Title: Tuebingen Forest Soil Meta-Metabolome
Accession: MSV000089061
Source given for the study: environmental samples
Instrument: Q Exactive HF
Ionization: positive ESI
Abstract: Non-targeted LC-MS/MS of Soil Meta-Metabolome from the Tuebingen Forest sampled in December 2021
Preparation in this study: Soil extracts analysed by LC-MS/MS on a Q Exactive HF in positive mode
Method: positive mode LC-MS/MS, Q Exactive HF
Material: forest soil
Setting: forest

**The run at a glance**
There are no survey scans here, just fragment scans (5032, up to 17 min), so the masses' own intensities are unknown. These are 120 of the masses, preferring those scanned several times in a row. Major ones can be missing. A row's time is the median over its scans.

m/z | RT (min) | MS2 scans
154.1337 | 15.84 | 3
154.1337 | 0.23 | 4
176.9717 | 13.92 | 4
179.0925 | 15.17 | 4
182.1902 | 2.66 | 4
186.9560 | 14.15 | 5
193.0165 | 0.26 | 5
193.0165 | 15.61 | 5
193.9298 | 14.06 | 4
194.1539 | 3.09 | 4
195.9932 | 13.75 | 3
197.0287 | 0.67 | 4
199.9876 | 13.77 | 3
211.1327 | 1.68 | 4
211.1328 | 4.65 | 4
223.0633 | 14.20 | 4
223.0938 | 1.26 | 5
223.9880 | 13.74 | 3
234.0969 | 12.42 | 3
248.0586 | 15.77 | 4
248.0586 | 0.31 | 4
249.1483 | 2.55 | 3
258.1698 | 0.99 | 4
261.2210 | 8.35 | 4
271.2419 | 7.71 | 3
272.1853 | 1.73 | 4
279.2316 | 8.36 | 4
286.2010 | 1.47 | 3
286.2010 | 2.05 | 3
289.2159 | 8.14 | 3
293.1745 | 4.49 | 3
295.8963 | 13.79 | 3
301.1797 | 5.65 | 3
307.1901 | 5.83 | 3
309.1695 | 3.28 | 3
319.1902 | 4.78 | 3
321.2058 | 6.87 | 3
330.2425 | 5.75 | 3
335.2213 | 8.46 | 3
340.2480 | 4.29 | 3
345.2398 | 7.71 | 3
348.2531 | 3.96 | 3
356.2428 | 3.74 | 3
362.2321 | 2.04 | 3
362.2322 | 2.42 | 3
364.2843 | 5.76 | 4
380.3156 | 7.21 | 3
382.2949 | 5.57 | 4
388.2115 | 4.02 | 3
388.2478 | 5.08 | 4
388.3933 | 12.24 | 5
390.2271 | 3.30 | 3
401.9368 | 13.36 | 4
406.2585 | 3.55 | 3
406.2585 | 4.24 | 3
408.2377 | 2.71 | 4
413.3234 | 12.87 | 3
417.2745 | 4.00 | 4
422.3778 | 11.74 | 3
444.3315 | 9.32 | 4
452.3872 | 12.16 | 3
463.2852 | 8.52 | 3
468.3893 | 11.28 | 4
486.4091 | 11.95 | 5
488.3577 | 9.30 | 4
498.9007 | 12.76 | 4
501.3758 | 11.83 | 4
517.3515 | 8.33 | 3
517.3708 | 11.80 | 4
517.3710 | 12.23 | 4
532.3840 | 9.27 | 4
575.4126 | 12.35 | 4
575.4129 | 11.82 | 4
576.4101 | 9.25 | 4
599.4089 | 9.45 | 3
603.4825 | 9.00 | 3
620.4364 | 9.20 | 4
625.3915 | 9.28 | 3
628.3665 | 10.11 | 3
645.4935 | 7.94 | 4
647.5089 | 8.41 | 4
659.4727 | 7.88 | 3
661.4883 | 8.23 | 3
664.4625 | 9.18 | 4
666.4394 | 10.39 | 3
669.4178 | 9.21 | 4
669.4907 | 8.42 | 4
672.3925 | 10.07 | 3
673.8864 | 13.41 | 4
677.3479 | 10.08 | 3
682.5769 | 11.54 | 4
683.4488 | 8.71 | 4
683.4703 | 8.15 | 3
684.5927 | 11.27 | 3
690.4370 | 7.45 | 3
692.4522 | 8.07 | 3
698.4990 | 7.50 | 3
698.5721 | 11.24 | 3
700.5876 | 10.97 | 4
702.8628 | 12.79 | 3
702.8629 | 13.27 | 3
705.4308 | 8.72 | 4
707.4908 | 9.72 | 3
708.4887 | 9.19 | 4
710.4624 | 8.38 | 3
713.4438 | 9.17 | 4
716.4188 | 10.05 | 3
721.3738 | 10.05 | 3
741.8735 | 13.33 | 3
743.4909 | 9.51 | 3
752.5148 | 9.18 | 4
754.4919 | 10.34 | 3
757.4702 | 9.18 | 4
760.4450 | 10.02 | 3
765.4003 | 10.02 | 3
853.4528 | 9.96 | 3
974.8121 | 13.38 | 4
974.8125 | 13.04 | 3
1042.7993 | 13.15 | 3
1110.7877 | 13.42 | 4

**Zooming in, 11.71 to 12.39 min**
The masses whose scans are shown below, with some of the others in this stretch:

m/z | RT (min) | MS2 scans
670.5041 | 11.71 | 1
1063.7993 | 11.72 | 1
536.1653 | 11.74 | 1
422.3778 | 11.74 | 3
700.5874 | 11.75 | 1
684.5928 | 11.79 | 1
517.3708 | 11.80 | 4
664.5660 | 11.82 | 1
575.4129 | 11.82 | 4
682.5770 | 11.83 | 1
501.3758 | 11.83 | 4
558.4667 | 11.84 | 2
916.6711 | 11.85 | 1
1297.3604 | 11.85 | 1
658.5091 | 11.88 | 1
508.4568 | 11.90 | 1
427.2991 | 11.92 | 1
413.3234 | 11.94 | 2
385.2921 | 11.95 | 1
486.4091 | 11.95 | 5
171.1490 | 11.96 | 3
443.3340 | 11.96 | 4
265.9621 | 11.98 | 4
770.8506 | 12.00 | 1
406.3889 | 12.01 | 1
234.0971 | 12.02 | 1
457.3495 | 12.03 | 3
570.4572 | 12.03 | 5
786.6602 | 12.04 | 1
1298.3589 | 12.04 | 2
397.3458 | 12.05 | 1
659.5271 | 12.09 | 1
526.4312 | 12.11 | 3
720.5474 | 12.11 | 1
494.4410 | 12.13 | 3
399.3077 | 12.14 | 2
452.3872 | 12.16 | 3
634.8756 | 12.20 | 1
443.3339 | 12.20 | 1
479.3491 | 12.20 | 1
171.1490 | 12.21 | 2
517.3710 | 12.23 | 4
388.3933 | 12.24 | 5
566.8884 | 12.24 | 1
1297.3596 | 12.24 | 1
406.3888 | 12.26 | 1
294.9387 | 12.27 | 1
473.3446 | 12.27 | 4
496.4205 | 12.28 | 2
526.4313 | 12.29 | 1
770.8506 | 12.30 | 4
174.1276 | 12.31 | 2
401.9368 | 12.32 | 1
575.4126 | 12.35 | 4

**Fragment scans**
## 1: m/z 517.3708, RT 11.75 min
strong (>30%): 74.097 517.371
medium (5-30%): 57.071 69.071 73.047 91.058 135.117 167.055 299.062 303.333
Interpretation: Ion formula probably C26H54NaO8+. This ion alone may not settle the call.

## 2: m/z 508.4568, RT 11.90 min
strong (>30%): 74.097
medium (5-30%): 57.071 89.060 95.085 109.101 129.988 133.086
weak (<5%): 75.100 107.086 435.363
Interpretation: By mass alone: 109.101 C8H13+, 95.085 C7H11+, 74.097 C4H12N+.

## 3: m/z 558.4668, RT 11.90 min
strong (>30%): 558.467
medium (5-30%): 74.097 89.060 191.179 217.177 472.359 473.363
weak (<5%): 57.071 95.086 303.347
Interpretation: By mass alone: 95.086 C7H11+, 89.060 C4H9O2+, 74.097 C4H12N+. Often a marker: 89.060 (polyethylene glycol unit); isomers are possible.

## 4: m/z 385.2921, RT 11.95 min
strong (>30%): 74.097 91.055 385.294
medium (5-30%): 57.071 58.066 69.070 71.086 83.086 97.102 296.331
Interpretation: By mass alone: 97.102 C7H13+, 91.055 C7H7+, 83.086 C6H11+, 74.097 C4H12N+, 71.086 C5H11+, 69.070 C5H9+. Often a marker: 91.055 (benzyl or tropylium); isomers are possible.

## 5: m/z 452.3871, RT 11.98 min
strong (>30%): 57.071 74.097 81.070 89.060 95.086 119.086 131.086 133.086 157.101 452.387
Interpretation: Ion formula probably C31H50NO+. This ion alone may not settle the call.
Annotated peaks: 57.071 = C4H9+; 74.097 = C4H12N+; 81.070 = C6H9+; 95.086 = C7H11+; 119.086 = C9H11+; 452.387 = C31H50NO+ precursor

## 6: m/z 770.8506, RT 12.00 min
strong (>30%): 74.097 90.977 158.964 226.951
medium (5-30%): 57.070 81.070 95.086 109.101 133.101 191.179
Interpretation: By mass alone: 109.101 C8H13+, 95.086 C7H11+, 81.070 C6H9+, 74.097 C4H12N+, 57.070 C4H9+.

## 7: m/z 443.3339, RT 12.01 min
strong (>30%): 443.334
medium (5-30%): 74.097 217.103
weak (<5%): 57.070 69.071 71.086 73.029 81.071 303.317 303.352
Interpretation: The ion is C23H48NaO6+. This ion alone may not settle the call.

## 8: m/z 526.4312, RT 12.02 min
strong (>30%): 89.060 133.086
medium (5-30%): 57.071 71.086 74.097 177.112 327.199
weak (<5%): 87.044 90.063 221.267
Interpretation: Ion formula probably C27H60NO8+. Likely class: Organooxygen compounds.
Candidates for C27H56O8 [M+NH4]+, with the chance of each: CCCCCCCCCCCCCOCCOCCOCCOCCOCCOCCOCCO: 0.24; CC(C)CCCCCCCCCCOCCOCCOCCOCCOCCOCCOCCO: 0.03; CCCCCCCCCCCC(C)OCCOCCOCCOCCOCCOCCOCCO (in silico): 0.03; something else: 0.70
Annotated peaks: 57.071 = C4H9+; 71.086 = C5H11+

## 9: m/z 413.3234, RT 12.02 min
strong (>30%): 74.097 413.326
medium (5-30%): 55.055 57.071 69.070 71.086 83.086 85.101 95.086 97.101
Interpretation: By mass alone: 97.101 C7H13+, 95.086 C7H11+, 85.101 C6H13+, 83.086 C6H11+, 71.086 C5H11+.

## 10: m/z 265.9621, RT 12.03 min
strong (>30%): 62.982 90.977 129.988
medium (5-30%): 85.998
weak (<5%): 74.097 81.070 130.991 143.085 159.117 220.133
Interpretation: Reads as inorganic or metal-containing ion.

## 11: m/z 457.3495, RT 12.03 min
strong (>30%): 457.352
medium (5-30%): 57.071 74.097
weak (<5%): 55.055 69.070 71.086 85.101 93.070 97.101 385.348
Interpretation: The ion is C24H50NaO6+. This ion alone may not settle the call.

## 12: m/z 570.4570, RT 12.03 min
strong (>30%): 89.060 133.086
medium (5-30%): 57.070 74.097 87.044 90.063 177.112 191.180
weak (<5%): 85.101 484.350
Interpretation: Likely formula C29H60O9 ([M+NH4]+, ion C29H64NO9+). Likely class: Organooxygen compounds.
Candidates for C29H60O9 [M+NH4]+, with the chance of each: CCCCCCCCCCCCCOCCOCCOCCOCCOCCOCCOCCOCCO: 0.19; something else: 0.81
Annotated peaks: 57.070 = C4H9+; 87.044 = C4H7O2+; 89.060 = C4H9O2+; 177.112 = C8H17O4+; 191.180 = C14H23+

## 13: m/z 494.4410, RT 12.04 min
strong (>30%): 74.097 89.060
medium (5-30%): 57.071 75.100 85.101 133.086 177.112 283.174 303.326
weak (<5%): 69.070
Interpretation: Ion formula probably C27H60NO6+.
Annotated peaks: 57.071 = C4H9+; 69.070 = C5H9+; 85.101 = C6H13+

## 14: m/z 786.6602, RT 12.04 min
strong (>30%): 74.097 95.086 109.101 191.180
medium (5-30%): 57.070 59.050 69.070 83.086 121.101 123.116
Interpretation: Ion formula probably C49H88NO6+.
Annotated peaks: 57.070 = C4H9+; 59.050 = C3H7O+; 69.070 = C5H9+; 83.086 = C6H11+; 95.086 = C7H11+; 109.101 = C8H13+; 191.180 = C14H23+

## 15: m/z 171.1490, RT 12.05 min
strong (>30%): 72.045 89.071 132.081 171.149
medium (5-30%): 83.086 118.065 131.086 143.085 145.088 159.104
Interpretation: Likely formula C9H18N2O ([M+H]+, ion C9H19N2O+).
Candidates for C9H18N2O [M+H]+, with the chance of each: 3-Cyclohexyl-1,1-dimethylurea, CN(C)C(=O)NC1CCCCC1: 0.16; something else: 0.84
Annotated peaks: 72.045 = C3H6NO+ loss of C6H13N; 83.086 = C6H11+ loss of C3H8N2O; 89.071 = C3H9N2O+ loss of C6H10; 171.149 = C9H19N2O+ precursor

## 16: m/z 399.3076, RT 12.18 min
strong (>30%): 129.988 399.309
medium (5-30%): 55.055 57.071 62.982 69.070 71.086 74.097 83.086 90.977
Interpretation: By mass alone: 83.086 C6H11+, 74.097 C4H12N+, 71.086 C5H11+.

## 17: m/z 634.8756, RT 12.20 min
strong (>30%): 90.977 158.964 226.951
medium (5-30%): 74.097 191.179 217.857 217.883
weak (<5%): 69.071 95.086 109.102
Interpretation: Reads as salt cluster ion. This scan alone may not settle the call.

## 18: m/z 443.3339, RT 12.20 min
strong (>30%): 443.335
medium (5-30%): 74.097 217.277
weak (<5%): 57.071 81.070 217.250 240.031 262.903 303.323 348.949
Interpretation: Ion formula probably C23H48NaO6+. This scan alone may not settle the call.

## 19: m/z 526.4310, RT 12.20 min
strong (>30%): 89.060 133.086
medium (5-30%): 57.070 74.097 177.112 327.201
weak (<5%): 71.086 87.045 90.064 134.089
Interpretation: Ion formula probably C27H60NO8+. Likely class: Organooxygen compounds.
Candidates for C27H56O8 [M+NH4]+, with the chance of each: CCCCCCCCCCCCCOCCOCCOCCOCCOCCOCCOCCO: 0.24; CC(C)CCCCCCCCCCOCCOCCOCCOCCOCCOCCOCCO: 0.03; CCCCCCCCCCCC(C)OCCOCCOCCOCCOCCOCCOCCO (in silico): 0.03; something else: 0.70
Annotated peaks: 57.070 = C4H9+; 71.086 = C5H11+; 327.201 = C14H31O8+

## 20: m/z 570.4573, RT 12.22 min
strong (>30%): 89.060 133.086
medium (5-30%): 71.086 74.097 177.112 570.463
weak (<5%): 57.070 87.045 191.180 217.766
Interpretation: Likely formula C29H60O9 ([M+NH4]+, ion C29H64NO9+). Likely class: Organooxygen compounds.
Candidates for C29H60O9 [M+NH4]+, with the chance of each: CCCCCCCCCCCCCOCCOCCOCCOCCOCCOCCOCCOCCO: 0.19; something else: 0.81
Annotated peaks: 57.070 = C4H9+; 71.086 = C5H11+; 87.045 = C4H7O2+; 89.060 = C4H9O2+; 177.112 = C8H17O4+; 191.180 = C14H23+; 570.463 = C29H64NO9+ precursor

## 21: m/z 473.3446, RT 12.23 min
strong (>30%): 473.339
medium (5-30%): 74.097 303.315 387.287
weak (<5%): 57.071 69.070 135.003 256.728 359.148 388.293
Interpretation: By mass alone: 74.097 C4H12N+, 69.070 C5H9+.

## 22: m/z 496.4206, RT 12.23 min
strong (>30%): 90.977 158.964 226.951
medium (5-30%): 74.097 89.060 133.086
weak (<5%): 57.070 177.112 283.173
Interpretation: Ion formula probably C26H58NO7+. Much of the strong signal is not assigned to this ion.

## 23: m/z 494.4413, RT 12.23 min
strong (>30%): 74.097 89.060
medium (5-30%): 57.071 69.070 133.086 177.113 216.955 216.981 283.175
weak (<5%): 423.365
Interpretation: Ion formula probably C27H60NO6+.
Annotated peaks: 57.071 = C4H9+; 69.070 = C5H9+

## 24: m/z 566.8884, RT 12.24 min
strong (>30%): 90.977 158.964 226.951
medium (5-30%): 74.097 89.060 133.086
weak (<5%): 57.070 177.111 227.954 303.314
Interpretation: Reads as salt cluster ion.

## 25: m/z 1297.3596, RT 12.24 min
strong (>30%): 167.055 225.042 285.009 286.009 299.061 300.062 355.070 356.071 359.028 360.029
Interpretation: Reads as siloxane background ion.

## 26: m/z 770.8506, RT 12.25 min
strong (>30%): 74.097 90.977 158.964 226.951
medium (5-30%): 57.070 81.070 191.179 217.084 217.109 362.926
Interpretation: By mass alone: 81.070 C6H9+, 57.070 C4H9+.

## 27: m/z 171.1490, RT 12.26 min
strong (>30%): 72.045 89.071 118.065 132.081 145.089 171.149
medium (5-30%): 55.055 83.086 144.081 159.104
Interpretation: Likely formula C9H18N2O ([M+H]+, ion C9H19N2O+).
Candidates for C9H18N2O [M+H]+, with the chance of each: 3-Cyclohexyl-1,1-dimethylurea, CN(C)C(=O)NC1CCCCC1: 0.16; something else: 0.84
Annotated peaks: 55.055 = C4H7+; 72.045 = C3H6NO+ loss of C6H13N; 83.086 = C6H11+ loss of C3H8N2O; 89.071 = C3H9N2O+ loss of C6H10; 171.149 = C9H19N2O+ precursor

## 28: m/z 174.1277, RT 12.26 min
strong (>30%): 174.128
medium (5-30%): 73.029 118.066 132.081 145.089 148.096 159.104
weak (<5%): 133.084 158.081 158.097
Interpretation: Likely 2,2,4-Trimethyl-1,2-dihydroquinoline, CC1=CC(C)(C)Nc2ccccc21 (C12H15N, [M+H]+). Likely class: Quinolines and derivatives.
Candidates for C12H15N [M+H]+, with the chance of each: 2,2,4-Trimethyl-1,2-dihydroquinoline, CC1=CC(C)(C)Nc2ccccc21: 0.84; something else: 0.16
Annotated peaks: 118.066 = C8H8N+ loss of C4H8; 132.081 = C9H10N+ loss of C3H6; 158.097 = C11H12N+ loss of CH4; 159.104 = C11H13N+•; 174.128 = C12H16N+ precursor

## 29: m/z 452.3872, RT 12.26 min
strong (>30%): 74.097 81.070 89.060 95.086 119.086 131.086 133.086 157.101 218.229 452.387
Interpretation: By mass alone: 119.086 C9H11+, 95.086 C7H11+, 89.060 C4H9O2+, 81.070 C6H9+, 74.097 C4H12N+. Often a marker: 89.060 (polyethylene glycol unit); isomers are possible.

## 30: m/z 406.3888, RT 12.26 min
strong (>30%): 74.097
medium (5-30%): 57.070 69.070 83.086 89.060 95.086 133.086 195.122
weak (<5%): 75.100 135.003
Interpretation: Ion formula probably C23H52NO4+.
Annotated peaks: 57.070 = C4H9+; 69.070 = C5H9+; 83.086 = C6H11+; 95.086 = C7H11+

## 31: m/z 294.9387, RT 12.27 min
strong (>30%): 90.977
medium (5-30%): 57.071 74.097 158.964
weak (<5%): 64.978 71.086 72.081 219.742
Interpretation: Reads as salt cluster ion.

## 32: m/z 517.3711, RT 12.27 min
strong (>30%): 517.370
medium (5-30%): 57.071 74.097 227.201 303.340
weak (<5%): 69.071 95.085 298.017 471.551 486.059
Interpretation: The ion is C26H54NaO8+. This ion alone may not settle the call.

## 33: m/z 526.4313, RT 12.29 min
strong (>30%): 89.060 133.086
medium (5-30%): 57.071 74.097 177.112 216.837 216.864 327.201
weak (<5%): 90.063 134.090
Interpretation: Ion formula probably C27H60NO8+. Likely class: Organooxygen compounds.
Candidates for C27H56O8 [M+NH4]+, with the chance of each: CCCCCCCCCCCCCOCCOCCOCCOCCOCCOCCOCCO: 0.24; CC(C)CCCCCCCCCCOCCOCCOCCOCCOCCOCCOCCO: 0.03; CCCCCCCCCCCC(C)OCCOCCOCCOCCOCCOCCOCCO (in silico): 0.03; something else: 0.70
Annotated peaks: 57.071 = C4H9+; 327.201 = C14H31O8+

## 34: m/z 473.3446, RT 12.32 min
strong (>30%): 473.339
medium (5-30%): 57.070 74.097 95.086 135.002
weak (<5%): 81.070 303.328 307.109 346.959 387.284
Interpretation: By mass alone: 95.086 C7H11+, 81.070 C6H9+, 74.097 C4H12N+, 57.070 C4H9+.

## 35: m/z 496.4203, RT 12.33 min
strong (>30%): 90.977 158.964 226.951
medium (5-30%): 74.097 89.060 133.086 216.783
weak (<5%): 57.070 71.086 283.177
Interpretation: Ion formula probably C26H58NO7+. Much of the strong signal is not assigned to this ion.

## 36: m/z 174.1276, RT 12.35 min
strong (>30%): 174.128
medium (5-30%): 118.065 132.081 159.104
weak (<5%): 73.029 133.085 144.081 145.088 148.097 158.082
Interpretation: Tentatively 2,2,4-Trimethyl-1,2-dihydroquinoline, CC1=CC(C)(C)Nc2ccccc21 or a related isomer (C12H15N, [M+H]+).
Candidates for C12H15N [M+H]+, with the chance of each: 2,2,4-Trimethyl-1,2-dihydroquinoline, CC1=CC(C)(C)Nc2ccccc21: 0.43; something else: 0.57
Annotated peaks: 118.065 = C8H8N+ loss of C4H8; 132.081 = C9H10N+ loss of C3H6; 144.081 = C10H10N+ loss of C2H6; 159.104 = C11H13N+•; 174.128 = C12H16N+ precursor

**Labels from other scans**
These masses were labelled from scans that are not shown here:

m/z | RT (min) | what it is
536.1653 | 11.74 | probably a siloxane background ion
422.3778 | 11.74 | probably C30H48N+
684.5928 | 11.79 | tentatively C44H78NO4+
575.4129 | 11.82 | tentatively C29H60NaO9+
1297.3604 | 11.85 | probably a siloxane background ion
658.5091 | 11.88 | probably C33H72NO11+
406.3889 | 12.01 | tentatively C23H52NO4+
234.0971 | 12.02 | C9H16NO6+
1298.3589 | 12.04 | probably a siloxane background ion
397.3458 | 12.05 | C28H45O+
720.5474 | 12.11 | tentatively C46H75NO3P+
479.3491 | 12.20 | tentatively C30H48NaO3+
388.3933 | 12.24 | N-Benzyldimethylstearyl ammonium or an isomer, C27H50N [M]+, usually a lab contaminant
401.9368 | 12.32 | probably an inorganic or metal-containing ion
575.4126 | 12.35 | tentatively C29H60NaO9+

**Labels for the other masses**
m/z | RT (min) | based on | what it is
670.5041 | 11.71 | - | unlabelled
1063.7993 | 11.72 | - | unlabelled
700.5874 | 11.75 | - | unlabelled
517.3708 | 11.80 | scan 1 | tentatively C26H54NaO8+
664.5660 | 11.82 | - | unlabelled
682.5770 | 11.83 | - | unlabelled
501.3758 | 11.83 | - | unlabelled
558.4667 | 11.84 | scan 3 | unlabelled
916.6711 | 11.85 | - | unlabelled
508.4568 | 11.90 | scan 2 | unlabelled
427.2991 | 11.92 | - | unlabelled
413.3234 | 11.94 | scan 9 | unlabelled
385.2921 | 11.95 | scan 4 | unlabelled
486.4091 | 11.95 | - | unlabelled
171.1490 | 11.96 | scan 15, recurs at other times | probably C9H18N2O [M+H]+ (perhaps background, or a peak's tail)
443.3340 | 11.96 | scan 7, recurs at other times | probably C23H48NaO6+ (perhaps background, or a peak's tail)
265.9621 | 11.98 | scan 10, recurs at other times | probably an inorganic or metal-containing ion (perhaps background, or a peak's tail)
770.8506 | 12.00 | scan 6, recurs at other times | unlabelled (perhaps background, or a peak's tail)
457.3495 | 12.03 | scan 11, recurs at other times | probably C24H50NaO6+ (perhaps background, or a peak's tail)
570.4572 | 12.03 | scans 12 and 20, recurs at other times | probably C29H60O9 [M+NH4]+ (perhaps background, or a peak's tail)
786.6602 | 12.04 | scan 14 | tentatively C49H88NO6+
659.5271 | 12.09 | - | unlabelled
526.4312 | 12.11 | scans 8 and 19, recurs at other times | tentatively C27H60NO8+ (perhaps background, or a peak's tail)
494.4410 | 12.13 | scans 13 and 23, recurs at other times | tentatively C27H60NO6+ (perhaps background, or a peak's tail)
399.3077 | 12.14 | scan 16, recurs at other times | unlabelled (perhaps background, or a peak's tail)
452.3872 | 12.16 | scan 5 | tentatively C31H50NO+
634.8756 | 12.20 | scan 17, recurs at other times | probably a salt cluster ion (perhaps background, or a peak's tail)
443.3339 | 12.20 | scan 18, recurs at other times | tentatively C23H48NaO6+ (perhaps background, or a peak's tail)
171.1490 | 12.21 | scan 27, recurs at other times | probably C9H18N2O [M+H]+ (perhaps background, or a peak's tail)
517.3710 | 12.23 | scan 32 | probably C26H54NaO8+
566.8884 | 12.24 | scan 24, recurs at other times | probably a salt cluster ion (perhaps background, or a peak's tail)
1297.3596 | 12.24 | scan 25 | probably a siloxane background ion
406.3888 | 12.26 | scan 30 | tentatively C23H52NO4+
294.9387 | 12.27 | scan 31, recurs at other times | probably a salt cluster ion (perhaps background, or a peak's tail)
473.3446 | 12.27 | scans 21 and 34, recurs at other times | unlabelled (perhaps background, or a peak's tail)
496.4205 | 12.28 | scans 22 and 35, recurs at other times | tentatively C26H58NO7+ (the spectrum may be mixed) (perhaps background, or a peak's tail)
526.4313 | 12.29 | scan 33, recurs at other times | tentatively C27H60NO8+ (perhaps background, or a peak's tail)
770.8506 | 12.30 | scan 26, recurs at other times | unlabelled (perhaps background, or a peak's tail)
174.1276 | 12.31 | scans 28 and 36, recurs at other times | likely 2,2,4-Trimethyl-1,2-dihydroquinoline, C12H15N [M+H]+, usually a lab contaminant (perhaps background, or a peak's tail)